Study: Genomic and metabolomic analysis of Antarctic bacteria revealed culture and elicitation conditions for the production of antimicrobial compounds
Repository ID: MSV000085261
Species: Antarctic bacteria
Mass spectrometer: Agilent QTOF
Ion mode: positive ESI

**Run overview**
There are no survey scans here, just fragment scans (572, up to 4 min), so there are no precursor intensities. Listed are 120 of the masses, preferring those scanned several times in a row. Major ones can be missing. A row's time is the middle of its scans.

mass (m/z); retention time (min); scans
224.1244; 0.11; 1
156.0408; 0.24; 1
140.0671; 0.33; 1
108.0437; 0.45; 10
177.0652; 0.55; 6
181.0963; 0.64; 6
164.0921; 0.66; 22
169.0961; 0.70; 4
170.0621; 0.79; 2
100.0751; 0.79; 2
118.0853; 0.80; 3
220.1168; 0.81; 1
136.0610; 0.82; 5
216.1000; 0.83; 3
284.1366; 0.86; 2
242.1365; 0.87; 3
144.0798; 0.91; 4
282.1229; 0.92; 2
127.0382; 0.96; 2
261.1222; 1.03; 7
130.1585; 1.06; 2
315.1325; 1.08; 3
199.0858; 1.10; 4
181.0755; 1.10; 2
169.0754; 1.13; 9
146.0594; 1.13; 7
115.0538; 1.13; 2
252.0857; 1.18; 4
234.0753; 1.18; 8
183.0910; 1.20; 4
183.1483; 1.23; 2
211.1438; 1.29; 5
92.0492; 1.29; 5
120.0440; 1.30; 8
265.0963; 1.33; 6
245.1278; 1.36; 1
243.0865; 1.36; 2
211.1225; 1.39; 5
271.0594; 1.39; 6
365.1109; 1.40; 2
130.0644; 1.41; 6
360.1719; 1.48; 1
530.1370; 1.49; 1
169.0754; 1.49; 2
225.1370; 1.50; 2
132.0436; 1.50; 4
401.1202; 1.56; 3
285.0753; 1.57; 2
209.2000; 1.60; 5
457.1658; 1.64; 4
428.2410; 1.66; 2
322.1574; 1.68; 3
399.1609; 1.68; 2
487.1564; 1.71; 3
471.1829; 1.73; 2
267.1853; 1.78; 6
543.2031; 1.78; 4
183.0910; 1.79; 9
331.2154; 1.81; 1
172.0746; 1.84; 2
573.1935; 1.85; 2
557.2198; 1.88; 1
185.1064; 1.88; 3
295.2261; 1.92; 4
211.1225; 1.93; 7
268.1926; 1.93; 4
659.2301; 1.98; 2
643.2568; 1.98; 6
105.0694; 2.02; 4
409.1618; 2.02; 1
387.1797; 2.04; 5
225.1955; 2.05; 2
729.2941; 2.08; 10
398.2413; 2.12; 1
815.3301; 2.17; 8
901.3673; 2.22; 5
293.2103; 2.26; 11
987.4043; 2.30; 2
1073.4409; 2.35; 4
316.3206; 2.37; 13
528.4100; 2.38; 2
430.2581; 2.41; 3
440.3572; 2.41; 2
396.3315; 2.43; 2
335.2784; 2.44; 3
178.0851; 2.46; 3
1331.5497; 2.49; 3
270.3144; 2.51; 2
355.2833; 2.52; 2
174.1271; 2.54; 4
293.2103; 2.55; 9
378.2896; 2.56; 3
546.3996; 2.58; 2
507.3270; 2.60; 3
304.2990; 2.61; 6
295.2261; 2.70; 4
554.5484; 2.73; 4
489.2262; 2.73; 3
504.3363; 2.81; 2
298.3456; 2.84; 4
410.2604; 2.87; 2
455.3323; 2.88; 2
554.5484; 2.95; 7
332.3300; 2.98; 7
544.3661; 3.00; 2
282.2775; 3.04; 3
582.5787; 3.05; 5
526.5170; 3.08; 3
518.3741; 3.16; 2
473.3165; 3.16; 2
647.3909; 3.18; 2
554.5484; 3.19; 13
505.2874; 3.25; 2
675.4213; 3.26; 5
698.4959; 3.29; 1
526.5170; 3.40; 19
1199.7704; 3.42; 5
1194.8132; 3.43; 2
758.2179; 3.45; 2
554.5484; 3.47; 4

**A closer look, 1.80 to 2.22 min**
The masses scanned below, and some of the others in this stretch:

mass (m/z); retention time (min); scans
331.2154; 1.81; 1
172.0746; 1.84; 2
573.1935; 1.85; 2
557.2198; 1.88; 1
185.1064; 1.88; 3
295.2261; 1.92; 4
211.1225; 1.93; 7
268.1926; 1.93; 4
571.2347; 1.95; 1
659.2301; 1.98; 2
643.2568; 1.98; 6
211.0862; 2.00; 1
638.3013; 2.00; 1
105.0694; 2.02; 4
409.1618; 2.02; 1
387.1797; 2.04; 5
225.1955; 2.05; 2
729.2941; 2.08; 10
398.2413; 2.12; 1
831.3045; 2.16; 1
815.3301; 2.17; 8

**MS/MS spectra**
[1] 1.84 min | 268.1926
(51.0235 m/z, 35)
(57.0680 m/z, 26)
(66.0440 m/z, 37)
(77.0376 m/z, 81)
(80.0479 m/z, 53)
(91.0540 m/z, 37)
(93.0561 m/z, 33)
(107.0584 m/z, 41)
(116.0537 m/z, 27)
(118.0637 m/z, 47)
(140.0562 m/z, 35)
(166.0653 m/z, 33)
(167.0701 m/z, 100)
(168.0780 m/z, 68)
Low-mass fragments fit 51.0235 C4H3+. No confident formula. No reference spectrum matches.

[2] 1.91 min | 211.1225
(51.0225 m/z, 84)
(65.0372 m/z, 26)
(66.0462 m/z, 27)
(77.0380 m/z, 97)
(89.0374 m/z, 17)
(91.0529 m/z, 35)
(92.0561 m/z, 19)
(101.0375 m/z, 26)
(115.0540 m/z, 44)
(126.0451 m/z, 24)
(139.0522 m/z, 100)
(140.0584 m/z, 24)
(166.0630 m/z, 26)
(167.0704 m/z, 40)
Likely formula C14H14N2 ([M+H]+, ion C14H15N2+). (p = 0.86).
Peak assignments: 51.0225: C4H3+; 65.0372: C5H5+; 77.0380: C6H5+; 89.0374: C7H5+; 91.0529: C7H7+; 101.0375: C8H5+; 115.0540: C9H7+ loss of C5H8N2; 139.0522: C11H7+ loss of C3H8N2; 166.0630: C12H8N+ loss of C2H7N
Structure candidates for C14H14N2 [M+H]+, most likely first: N,N-diphenylaziridin-1-amine, c1ccc(N(c2ccccc2)N2CC2)cc1 (7%); 2-ethenyl-1,1-diphenylhydrazine, C=CNN(c1ccccc1)c1ccccc1 (5%); other (88%)

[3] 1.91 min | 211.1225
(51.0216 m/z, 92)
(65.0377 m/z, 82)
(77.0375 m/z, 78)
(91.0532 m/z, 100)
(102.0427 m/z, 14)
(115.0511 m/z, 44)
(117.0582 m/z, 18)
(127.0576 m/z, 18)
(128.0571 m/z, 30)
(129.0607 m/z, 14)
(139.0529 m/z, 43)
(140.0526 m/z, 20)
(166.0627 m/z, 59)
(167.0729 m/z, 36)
Likely formula C14H14N2 ([M+H]+, ion C14H15N2+). A better scan would help confirm this. (p = 0.81).
Peak assignments: 51.0216: C4H3+; 65.0377: C5H5+; 77.0375: C6H5+; 91.0532: C7H7+; 139.0529: C11H7+ loss of C3H8N2

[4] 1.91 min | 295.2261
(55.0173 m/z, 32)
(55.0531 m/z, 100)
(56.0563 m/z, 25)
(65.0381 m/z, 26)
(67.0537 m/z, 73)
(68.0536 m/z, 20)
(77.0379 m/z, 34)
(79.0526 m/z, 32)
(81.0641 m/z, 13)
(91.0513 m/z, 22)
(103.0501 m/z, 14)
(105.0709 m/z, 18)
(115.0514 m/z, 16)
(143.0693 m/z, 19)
Likely formula C18H30O3 ([M+H]+, ion C18H31O3+). (p = 0.84).
Peak assignments: 55.0173: C3H3O+; 55.0531: C4H7+; 65.0381: C5H5+; 67.0537: C5H7+; 77.0379: C6H5+; 79.0526: C6H7+; 105.0709: C8H9+; 143.0693: C7H11O3+

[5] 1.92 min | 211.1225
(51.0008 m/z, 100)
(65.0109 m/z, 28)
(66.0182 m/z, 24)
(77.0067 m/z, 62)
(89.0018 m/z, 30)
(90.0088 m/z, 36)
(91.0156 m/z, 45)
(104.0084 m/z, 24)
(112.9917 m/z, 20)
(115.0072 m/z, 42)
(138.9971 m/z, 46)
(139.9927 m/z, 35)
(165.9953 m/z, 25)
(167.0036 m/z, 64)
The ion is C14H15N2+. A better scan would help confirm this. Much of the strong signal is not assigned to this ion.

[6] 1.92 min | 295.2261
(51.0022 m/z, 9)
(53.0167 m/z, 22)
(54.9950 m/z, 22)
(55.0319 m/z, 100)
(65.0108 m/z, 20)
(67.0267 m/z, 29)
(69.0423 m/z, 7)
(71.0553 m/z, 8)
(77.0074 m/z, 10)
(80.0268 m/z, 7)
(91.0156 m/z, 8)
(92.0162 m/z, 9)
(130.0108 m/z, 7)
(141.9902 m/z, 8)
The ion is C18H31O3+. A better scan would help confirm this. Much of the strong signal is not assigned to this ion.

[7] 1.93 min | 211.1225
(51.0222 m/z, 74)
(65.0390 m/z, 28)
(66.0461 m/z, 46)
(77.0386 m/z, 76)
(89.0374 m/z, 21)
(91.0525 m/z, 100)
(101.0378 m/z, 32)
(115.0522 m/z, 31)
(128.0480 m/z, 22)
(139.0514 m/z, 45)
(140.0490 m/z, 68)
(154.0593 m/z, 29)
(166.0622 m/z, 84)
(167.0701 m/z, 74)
Likely formula C14H14N2 ([M+H]+, ion C14H15N2+). (p = 0.87).
Peak assignments: 51.0222: C4H3+; 65.0390: C5H5+; 77.0386: C6H5+; 89.0374: C7H5+; 91.0525: C7H7+; 101.0378: C8H5+; 115.0522: C9H7+ loss of C5H8N2; 128.0480: C9H6N+ loss of C5H9N; 140.0490: C10H6N+ loss of C4H9N
Structure candidates for C14H14N2 [M+H]+, most likely first: N,N-diphenylaziridin-1-amine, c1ccc(N(c2ccccc2)N2CC2)cc1 (7%); 2-ethenyl-1,1-diphenylhydrazine, C=CNN(c1ccccc1)c1ccccc1 (5%); other (88%)

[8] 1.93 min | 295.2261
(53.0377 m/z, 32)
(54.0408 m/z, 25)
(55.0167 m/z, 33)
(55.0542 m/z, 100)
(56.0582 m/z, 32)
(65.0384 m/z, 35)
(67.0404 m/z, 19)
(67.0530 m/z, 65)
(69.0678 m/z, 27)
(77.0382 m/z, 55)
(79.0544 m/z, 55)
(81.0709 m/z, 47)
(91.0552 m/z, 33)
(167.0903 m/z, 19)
Likely formula C18H30O3 ([M+H]+, ion C18H31O3+). (p = 0.83).
Peak assignments: 53.0377: C4H5+; 55.0167: C3H3O+; 55.0542: C4H7+; 65.0384: C5H5+; 67.0530: C5H7+; 77.0382: C6H5+; 79.0544: C6H7+; 81.0709: C6H9+; 91.0552: C7H7+

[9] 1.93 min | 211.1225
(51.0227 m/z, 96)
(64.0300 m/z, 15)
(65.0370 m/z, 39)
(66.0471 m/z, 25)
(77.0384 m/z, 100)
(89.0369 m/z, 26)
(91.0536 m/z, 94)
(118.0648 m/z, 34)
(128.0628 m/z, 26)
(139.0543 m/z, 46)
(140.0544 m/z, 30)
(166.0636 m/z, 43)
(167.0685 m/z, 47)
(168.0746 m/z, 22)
Likely formula C14H14N2 ([M+H]+, ion C14H15N2+). (p = 0.88).
Peak assignments: 51.0227: C4H3+; 65.0370: C5H5+; 77.0384: C6H5+; 89.0369: C7H5+; 91.0536: C7H7+; 118.0648: C8H8N+ loss of C6H7N; 139.0543: C11H7+ loss of C3H8N2; 166.0636: C12H8N+ loss of C2H7N
Structure candidates for C14H14N2 [M+H]+, most likely first: N,N-diphenylaziridin-1-amine, c1ccc(N(c2ccccc2)N2CC2)cc1 (7%); 2-ethenyl-1,1-diphenylhydrazine, C=CNN(c1ccccc1)c1ccccc1 (5%); other (88%)

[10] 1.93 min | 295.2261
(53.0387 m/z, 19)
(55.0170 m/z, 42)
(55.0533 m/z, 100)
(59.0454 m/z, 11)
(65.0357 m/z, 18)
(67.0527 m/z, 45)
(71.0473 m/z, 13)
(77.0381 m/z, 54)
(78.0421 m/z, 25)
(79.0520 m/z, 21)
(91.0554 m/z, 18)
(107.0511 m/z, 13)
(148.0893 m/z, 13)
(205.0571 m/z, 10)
Likely formula C18H30O3 ([M+H]+, ion C18H31O3+). (p = 0.82).
Peak assignments: 53.0387: C4H5+; 55.0170: C3H3O+; 55.0533: C4H7+; 67.0527: C5H7+; 71.0473: C4H7O+; 77.0381: C6H5+; 91.0554: C7H7+

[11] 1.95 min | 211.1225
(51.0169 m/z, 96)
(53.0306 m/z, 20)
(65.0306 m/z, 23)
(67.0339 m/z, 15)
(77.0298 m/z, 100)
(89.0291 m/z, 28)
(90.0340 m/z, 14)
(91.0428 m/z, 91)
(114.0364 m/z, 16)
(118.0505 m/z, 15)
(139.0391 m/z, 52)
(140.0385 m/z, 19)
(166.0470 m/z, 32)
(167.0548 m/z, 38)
Best ion formula, uncertain: C14H15N2+. A better scan would help confirm this. Much of the strong signal is not assigned to this ion.

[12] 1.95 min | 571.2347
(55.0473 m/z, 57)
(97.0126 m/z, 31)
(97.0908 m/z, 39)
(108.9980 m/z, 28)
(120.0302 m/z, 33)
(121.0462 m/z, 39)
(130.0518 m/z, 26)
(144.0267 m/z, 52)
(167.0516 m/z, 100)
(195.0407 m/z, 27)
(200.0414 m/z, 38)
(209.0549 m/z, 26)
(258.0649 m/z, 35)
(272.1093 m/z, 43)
The ion is C25H40NaO13+. This ion alone may not settle the call.

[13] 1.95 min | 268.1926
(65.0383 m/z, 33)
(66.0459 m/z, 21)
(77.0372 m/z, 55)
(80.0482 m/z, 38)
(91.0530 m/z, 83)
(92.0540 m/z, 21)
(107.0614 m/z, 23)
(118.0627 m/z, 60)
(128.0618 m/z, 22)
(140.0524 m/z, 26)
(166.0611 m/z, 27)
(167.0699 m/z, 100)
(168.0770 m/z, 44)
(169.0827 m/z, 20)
No confident formula. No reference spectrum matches.

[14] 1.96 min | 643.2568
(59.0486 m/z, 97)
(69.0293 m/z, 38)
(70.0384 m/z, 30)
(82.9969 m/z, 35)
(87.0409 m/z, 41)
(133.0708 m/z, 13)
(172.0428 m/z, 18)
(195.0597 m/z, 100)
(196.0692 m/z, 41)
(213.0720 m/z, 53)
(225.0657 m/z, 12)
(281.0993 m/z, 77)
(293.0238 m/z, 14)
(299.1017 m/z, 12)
Low-mass fragments fit 70.0384 C2H4N3+, 59.0486 C3H7O+. No confident formula. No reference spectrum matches.

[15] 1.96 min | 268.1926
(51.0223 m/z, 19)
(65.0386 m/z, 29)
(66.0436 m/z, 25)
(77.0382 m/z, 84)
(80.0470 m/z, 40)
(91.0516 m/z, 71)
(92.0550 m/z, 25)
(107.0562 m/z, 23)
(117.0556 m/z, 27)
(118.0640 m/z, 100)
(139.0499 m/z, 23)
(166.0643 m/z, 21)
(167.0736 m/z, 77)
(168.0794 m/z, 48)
Low-mass fragments fit 65.0386 C5H5+. No confident formula. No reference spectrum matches.

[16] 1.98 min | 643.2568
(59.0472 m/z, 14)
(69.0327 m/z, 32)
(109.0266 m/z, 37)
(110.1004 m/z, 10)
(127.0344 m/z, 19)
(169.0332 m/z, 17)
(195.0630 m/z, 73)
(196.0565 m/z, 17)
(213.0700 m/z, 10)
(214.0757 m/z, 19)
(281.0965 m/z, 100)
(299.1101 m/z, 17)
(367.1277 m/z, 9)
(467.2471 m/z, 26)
Best ion formula, uncertain: C28H44NaO15+. (p = 0.54).
Peak assignments: 69.0327: C4H5O+; 169.0332: C4H9O7+; 213.0700: C17H9+
Structure candidates for C28H44O15 [M+Na]+, most likely first: CC(O)CC(=O)OC(C)CC(=O)OC(C)CC(=O)OC(C)CC(=O)OC(C)CC(=O)OC(C)CC(=O)OC(C)CC(=O)O (43%); other (57%)

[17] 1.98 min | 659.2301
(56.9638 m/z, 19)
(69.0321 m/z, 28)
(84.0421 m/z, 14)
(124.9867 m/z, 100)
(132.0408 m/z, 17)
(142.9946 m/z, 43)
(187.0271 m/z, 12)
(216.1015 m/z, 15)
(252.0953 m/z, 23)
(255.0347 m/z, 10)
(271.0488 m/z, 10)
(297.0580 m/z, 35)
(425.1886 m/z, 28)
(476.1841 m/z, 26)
No confident formula. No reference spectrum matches.

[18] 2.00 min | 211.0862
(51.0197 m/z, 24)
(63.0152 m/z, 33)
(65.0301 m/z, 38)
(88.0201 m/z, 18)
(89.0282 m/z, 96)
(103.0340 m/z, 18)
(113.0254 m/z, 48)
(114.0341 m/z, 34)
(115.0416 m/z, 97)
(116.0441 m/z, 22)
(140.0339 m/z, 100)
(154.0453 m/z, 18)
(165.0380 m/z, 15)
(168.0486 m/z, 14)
Best ion formula, uncertain: C13H11N2O+. A better scan would help confirm this. Much of the strong signal is not assigned to this ion.

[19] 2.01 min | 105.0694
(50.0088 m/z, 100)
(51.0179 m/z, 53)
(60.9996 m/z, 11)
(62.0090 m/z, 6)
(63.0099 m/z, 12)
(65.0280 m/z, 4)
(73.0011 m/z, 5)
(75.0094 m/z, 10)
The ion is C8H9+. Much of the strong signal is not assigned to this ion.

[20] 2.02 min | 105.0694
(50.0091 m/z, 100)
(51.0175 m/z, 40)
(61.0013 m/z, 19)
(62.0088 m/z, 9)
The ion is C8H9+. Much of the strong signal is not assigned to this ion.

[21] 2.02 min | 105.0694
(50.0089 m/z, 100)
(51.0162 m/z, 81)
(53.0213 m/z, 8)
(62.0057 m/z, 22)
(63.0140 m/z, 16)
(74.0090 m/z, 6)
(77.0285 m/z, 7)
The ion is C8H9+. Much of the strong signal is not assigned to this ion.

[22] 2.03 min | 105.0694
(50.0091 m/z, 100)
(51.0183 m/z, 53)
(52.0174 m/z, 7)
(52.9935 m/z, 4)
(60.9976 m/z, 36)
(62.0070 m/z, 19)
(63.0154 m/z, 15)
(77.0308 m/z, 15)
The ion is C8H9+. Much of the strong signal is not assigned to this ion.

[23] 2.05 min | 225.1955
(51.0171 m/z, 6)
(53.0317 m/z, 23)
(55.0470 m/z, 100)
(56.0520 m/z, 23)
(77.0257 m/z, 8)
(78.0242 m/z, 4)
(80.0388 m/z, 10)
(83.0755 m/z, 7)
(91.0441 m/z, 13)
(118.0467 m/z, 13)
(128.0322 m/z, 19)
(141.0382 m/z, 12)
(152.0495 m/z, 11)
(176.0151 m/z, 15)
The ion is C13H25N2O+. A better scan would help confirm this. Much of the strong signal is not assigned to this ion.

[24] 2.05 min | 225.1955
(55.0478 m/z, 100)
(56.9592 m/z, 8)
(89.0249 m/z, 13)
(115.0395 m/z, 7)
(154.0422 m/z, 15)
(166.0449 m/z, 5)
The ion is C13H25N2O+. A better scan would help confirm this. Much of the strong signal is not assigned to this ion.

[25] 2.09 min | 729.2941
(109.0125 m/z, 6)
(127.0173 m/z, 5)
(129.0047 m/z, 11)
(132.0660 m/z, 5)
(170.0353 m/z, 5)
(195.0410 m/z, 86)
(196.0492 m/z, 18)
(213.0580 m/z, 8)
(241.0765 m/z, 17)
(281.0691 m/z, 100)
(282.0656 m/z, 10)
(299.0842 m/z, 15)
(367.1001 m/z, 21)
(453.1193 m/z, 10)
Candidate ion formulas, none certain: C38H46N2NaO11+ 0.10. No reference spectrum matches.

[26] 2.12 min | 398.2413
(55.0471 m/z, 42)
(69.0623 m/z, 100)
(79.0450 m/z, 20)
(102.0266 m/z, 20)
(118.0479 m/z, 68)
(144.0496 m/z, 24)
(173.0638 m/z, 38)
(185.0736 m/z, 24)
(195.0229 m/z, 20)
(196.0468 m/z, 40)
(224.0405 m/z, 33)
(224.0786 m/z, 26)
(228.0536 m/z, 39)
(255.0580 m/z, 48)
Best ion formula, uncertain: C21H33N3NaO3+. This ion alone may not settle the call. Much of the strong signal is not assigned to this ion.

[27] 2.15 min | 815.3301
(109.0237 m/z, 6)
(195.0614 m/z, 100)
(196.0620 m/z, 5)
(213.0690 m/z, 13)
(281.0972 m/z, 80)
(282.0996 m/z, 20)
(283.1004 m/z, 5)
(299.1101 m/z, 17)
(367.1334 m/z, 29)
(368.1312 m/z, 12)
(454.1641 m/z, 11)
Likely CC(O)CC(=O)OC(C)CC(=O)OC(C)CC(=O)OC(C)CC(=O)OC(C)CC(=O)OC(C)CC(=O)OC(C)CC(=O)OC(C)CC(=O)OC(C)CC(=O)O (C36H56O19, [M+Na]+). (p = 0.74).
Peak assignments: 195.0614: C8H12NaO4+
Structure candidates for C36H56O19 [M+Na]+, most likely first: CC(O)CC(=O)OC(C)CC(=O)OC(C)CC(=O)OC(C)CC(=O)OC(C)CC(=O)OC(C)CC(=O)OC(C)CC(=O)OC(C)CC(=O)OC(C)CC(=O)O (74%); other (26%)

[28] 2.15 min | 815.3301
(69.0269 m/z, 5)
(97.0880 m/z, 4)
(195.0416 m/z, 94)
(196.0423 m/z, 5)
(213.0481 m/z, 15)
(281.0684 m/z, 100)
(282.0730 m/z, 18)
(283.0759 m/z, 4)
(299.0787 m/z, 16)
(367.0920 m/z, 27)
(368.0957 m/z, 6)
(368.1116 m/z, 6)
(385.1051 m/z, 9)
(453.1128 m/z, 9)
Best ion formula, uncertain: C36H56NaO19+. A better scan would help confirm this.

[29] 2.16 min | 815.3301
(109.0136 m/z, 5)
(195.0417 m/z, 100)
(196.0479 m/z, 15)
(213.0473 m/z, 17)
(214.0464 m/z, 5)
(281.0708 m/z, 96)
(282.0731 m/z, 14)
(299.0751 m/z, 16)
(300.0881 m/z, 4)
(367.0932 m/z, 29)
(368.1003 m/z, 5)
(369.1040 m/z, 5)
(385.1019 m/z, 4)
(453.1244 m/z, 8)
[M+Na]+ of C36H56O19; best candidate, uncertain: CC(O)CC(=O)OC(C)CC(=O)OC(C)CC(=O)OC(C)CC(=O)OC(C)CC(=O)OC(C)CC(=O)OC(C)CC(=O)OC(C)CC(=O)OC(C)CC(=O)O. A better scan would help confirm this. (p = 0.70).
Peak assignments: 109.0136: C2H5O5+; 369.1040: C13H21O12+
Structure candidates for C36H56O19 [M+Na]+, most likely first: CC(O)CC(=O)OC(C)CC(=O)OC(C)CC(=O)OC(C)CC(=O)OC(C)CC(=O)OC(C)CC(=O)OC(C)CC(=O)OC(C)CC(=O)OC(C)CC(=O)O (70%); other (30%)

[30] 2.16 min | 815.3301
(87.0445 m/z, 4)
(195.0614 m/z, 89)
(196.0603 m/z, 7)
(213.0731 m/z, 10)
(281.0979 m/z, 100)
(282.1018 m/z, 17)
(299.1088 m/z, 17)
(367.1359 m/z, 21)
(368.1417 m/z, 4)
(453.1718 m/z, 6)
Likely CC(O)CC(=O)OC(C)CC(=O)OC(C)CC(=O)OC(C)CC(=O)OC(C)CC(=O)OC(C)CC(=O)OC(C)CC(=O)OC(C)CC(=O)OC(C)CC(=O)O (C36H56O19, [M+Na]+). (p = 0.74).
Peak assignments: 87.0445: C4H7O2+; 195.0614: C8H12NaO4+
Structure candidates for C36H56O19 [M+Na]+, most likely first: CC(O)CC(=O)OC(C)CC(=O)OC(C)CC(=O)OC(C)CC(=O)OC(C)CC(=O)OC(C)CC(=O)OC(C)CC(=O)OC(C)CC(=O)OC(C)CC(=O)O (74%); other (26%)

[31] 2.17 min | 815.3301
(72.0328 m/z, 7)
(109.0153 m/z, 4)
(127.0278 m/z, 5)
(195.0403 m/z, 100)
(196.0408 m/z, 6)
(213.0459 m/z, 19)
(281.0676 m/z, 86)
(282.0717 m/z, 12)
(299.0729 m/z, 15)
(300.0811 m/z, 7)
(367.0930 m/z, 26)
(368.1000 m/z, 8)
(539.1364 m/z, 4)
[M+Na]+ of C36H56O19; best candidate, uncertain: CC(O)CC(=O)OC(C)CC(=O)OC(C)CC(=O)OC(C)CC(=O)OC(C)CC(=O)OC(C)CC(=O)OC(C)CC(=O)OC(C)CC(=O)OC(C)CC(=O)O. A better scan would help confirm this. (p = 0.70).
Peak assignments: 195.0403: C11H8NaO2+
Structure candidates for C36H56O19 [M+Na]+, most likely first: CC(O)CC(=O)OC(C)CC(=O)OC(C)CC(=O)OC(C)CC(=O)OC(C)CC(=O)OC(C)CC(=O)OC(C)CC(=O)OC(C)CC(=O)OC(C)CC(=O)O (70%); other (30%)

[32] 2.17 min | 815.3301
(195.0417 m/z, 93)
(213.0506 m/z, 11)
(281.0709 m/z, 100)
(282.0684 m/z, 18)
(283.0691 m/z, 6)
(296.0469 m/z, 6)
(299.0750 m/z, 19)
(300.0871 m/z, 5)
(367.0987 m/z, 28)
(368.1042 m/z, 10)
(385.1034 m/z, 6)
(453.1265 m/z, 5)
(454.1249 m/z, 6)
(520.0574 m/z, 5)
Best ion formula, uncertain: C36H56NaO19+. A better scan would help confirm this. (p = 0.89).
Peak assignments: 213.0506: C11H10NaO3+; 453.1265: C17H25O14+

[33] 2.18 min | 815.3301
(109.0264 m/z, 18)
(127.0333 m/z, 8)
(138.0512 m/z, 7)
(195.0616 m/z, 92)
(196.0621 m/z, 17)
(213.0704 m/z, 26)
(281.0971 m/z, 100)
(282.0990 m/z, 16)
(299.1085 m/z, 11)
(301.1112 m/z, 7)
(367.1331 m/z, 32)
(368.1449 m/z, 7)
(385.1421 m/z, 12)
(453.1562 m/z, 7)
Likely CC(O)CC(=O)OC(C)CC(=O)OC(C)CC(=O)OC(C)CC(=O)OC(C)CC(=O)OC(C)CC(=O)OC(C)CC(=O)OC(C)CC(=O)OC(C)CC(=O)O (C36H56O19, [M+Na]+). (p = 0.72).
Peak assignments: 109.0264: C4H6NaO2+; 195.0616: C8H12NaO4+; 213.0704: C17H9+; 301.1112: C10H21O10+
Structure candidates for C36H56O19 [M+Na]+, most likely first: CC(O)CC(=O)OC(C)CC(=O)OC(C)CC(=O)OC(C)CC(=O)OC(C)CC(=O)OC(C)CC(=O)OC(C)CC(=O)OC(C)CC(=O)OC(C)CC(=O)O (72%); other (28%)

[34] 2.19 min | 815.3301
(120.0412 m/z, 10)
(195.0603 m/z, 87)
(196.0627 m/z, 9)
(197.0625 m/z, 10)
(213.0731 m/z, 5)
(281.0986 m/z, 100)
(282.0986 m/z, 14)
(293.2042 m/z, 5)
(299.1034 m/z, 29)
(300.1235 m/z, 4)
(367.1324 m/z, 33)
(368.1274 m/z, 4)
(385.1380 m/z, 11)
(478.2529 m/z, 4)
Likely CC(O)CC(=O)OC(C)CC(=O)OC(C)CC(=O)OC(C)CC(=O)OC(C)CC(=O)OC(C)CC(=O)OC(C)CC(=O)OC(C)CC(=O)OC(C)CC(=O)O (C36H56O19, [M+Na]+). (p = 0.73).
Peak assignments: 195.0603: C8H12NaO4+
Structure candidates for C36H56O19 [M+Na]+, most likely first: CC(O)CC(=O)OC(C)CC(=O)OC(C)CC(=O)OC(C)CC(=O)OC(C)CC(=O)OC(C)CC(=O)OC(C)CC(=O)OC(C)CC(=O)OC(C)CC(=O)O (73%); other (27%)

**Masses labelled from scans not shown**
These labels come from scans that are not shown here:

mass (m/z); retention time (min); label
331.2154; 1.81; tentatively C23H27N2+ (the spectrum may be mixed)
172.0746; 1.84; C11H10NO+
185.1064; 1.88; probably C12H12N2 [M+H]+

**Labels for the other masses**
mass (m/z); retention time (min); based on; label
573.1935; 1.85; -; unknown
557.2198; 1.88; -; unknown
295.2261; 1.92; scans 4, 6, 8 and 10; probably C18H30O3 [M+H]+
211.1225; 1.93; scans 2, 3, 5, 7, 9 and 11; probably C14H14N2 [M+H]+
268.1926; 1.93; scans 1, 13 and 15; unknown
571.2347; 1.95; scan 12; probably C25H40NaO13+
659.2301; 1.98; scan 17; unknown
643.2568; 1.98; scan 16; tentatively C28H44NaO15+
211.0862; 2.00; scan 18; tentatively C13H11N2O+ (the spectrum may be mixed)
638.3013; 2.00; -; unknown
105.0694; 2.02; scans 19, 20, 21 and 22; probably C8H9+ (the spectrum may be mixed)
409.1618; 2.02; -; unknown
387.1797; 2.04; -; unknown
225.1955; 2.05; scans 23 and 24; probably C13H25N2O+ (the spectrum may be mixed)
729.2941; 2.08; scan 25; unknown
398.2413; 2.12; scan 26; tentatively C21H33N3NaO3+ (the spectrum may be mixed)
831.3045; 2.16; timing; probably [M+K]+ of the molecule that gives 815.3301 (C36H56O19), usually a lab contaminant
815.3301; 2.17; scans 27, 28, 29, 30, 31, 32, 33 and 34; likely CC(O)CC(=O)OC(C)CC(=O)OC(C)CC(=O)OC(C)CC(=O)OC(C)CC(=O)OC(C)CC(=O)OC(C)CC(=O)OC(C)CC(=O)OC(C)CC(=O)O, C36H56O19 [M+Na]+, usually a lab contaminant

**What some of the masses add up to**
- At 2.17 min, 2 masses probably come from one molecule, likely CC(O)CC(=O)OC(C)CC(=O)OC(C)CC(=O)OC(C)CC(=O)OC(C)CC(=O)OC(C)CC(=O)OC(C)CC(=O)OC(C)CC(=O)OC(C)CC(=O)O (C36H56O19), usually a lab contaminant: 815.3301 [M+Na]+ and 831.3045 [M+K]+.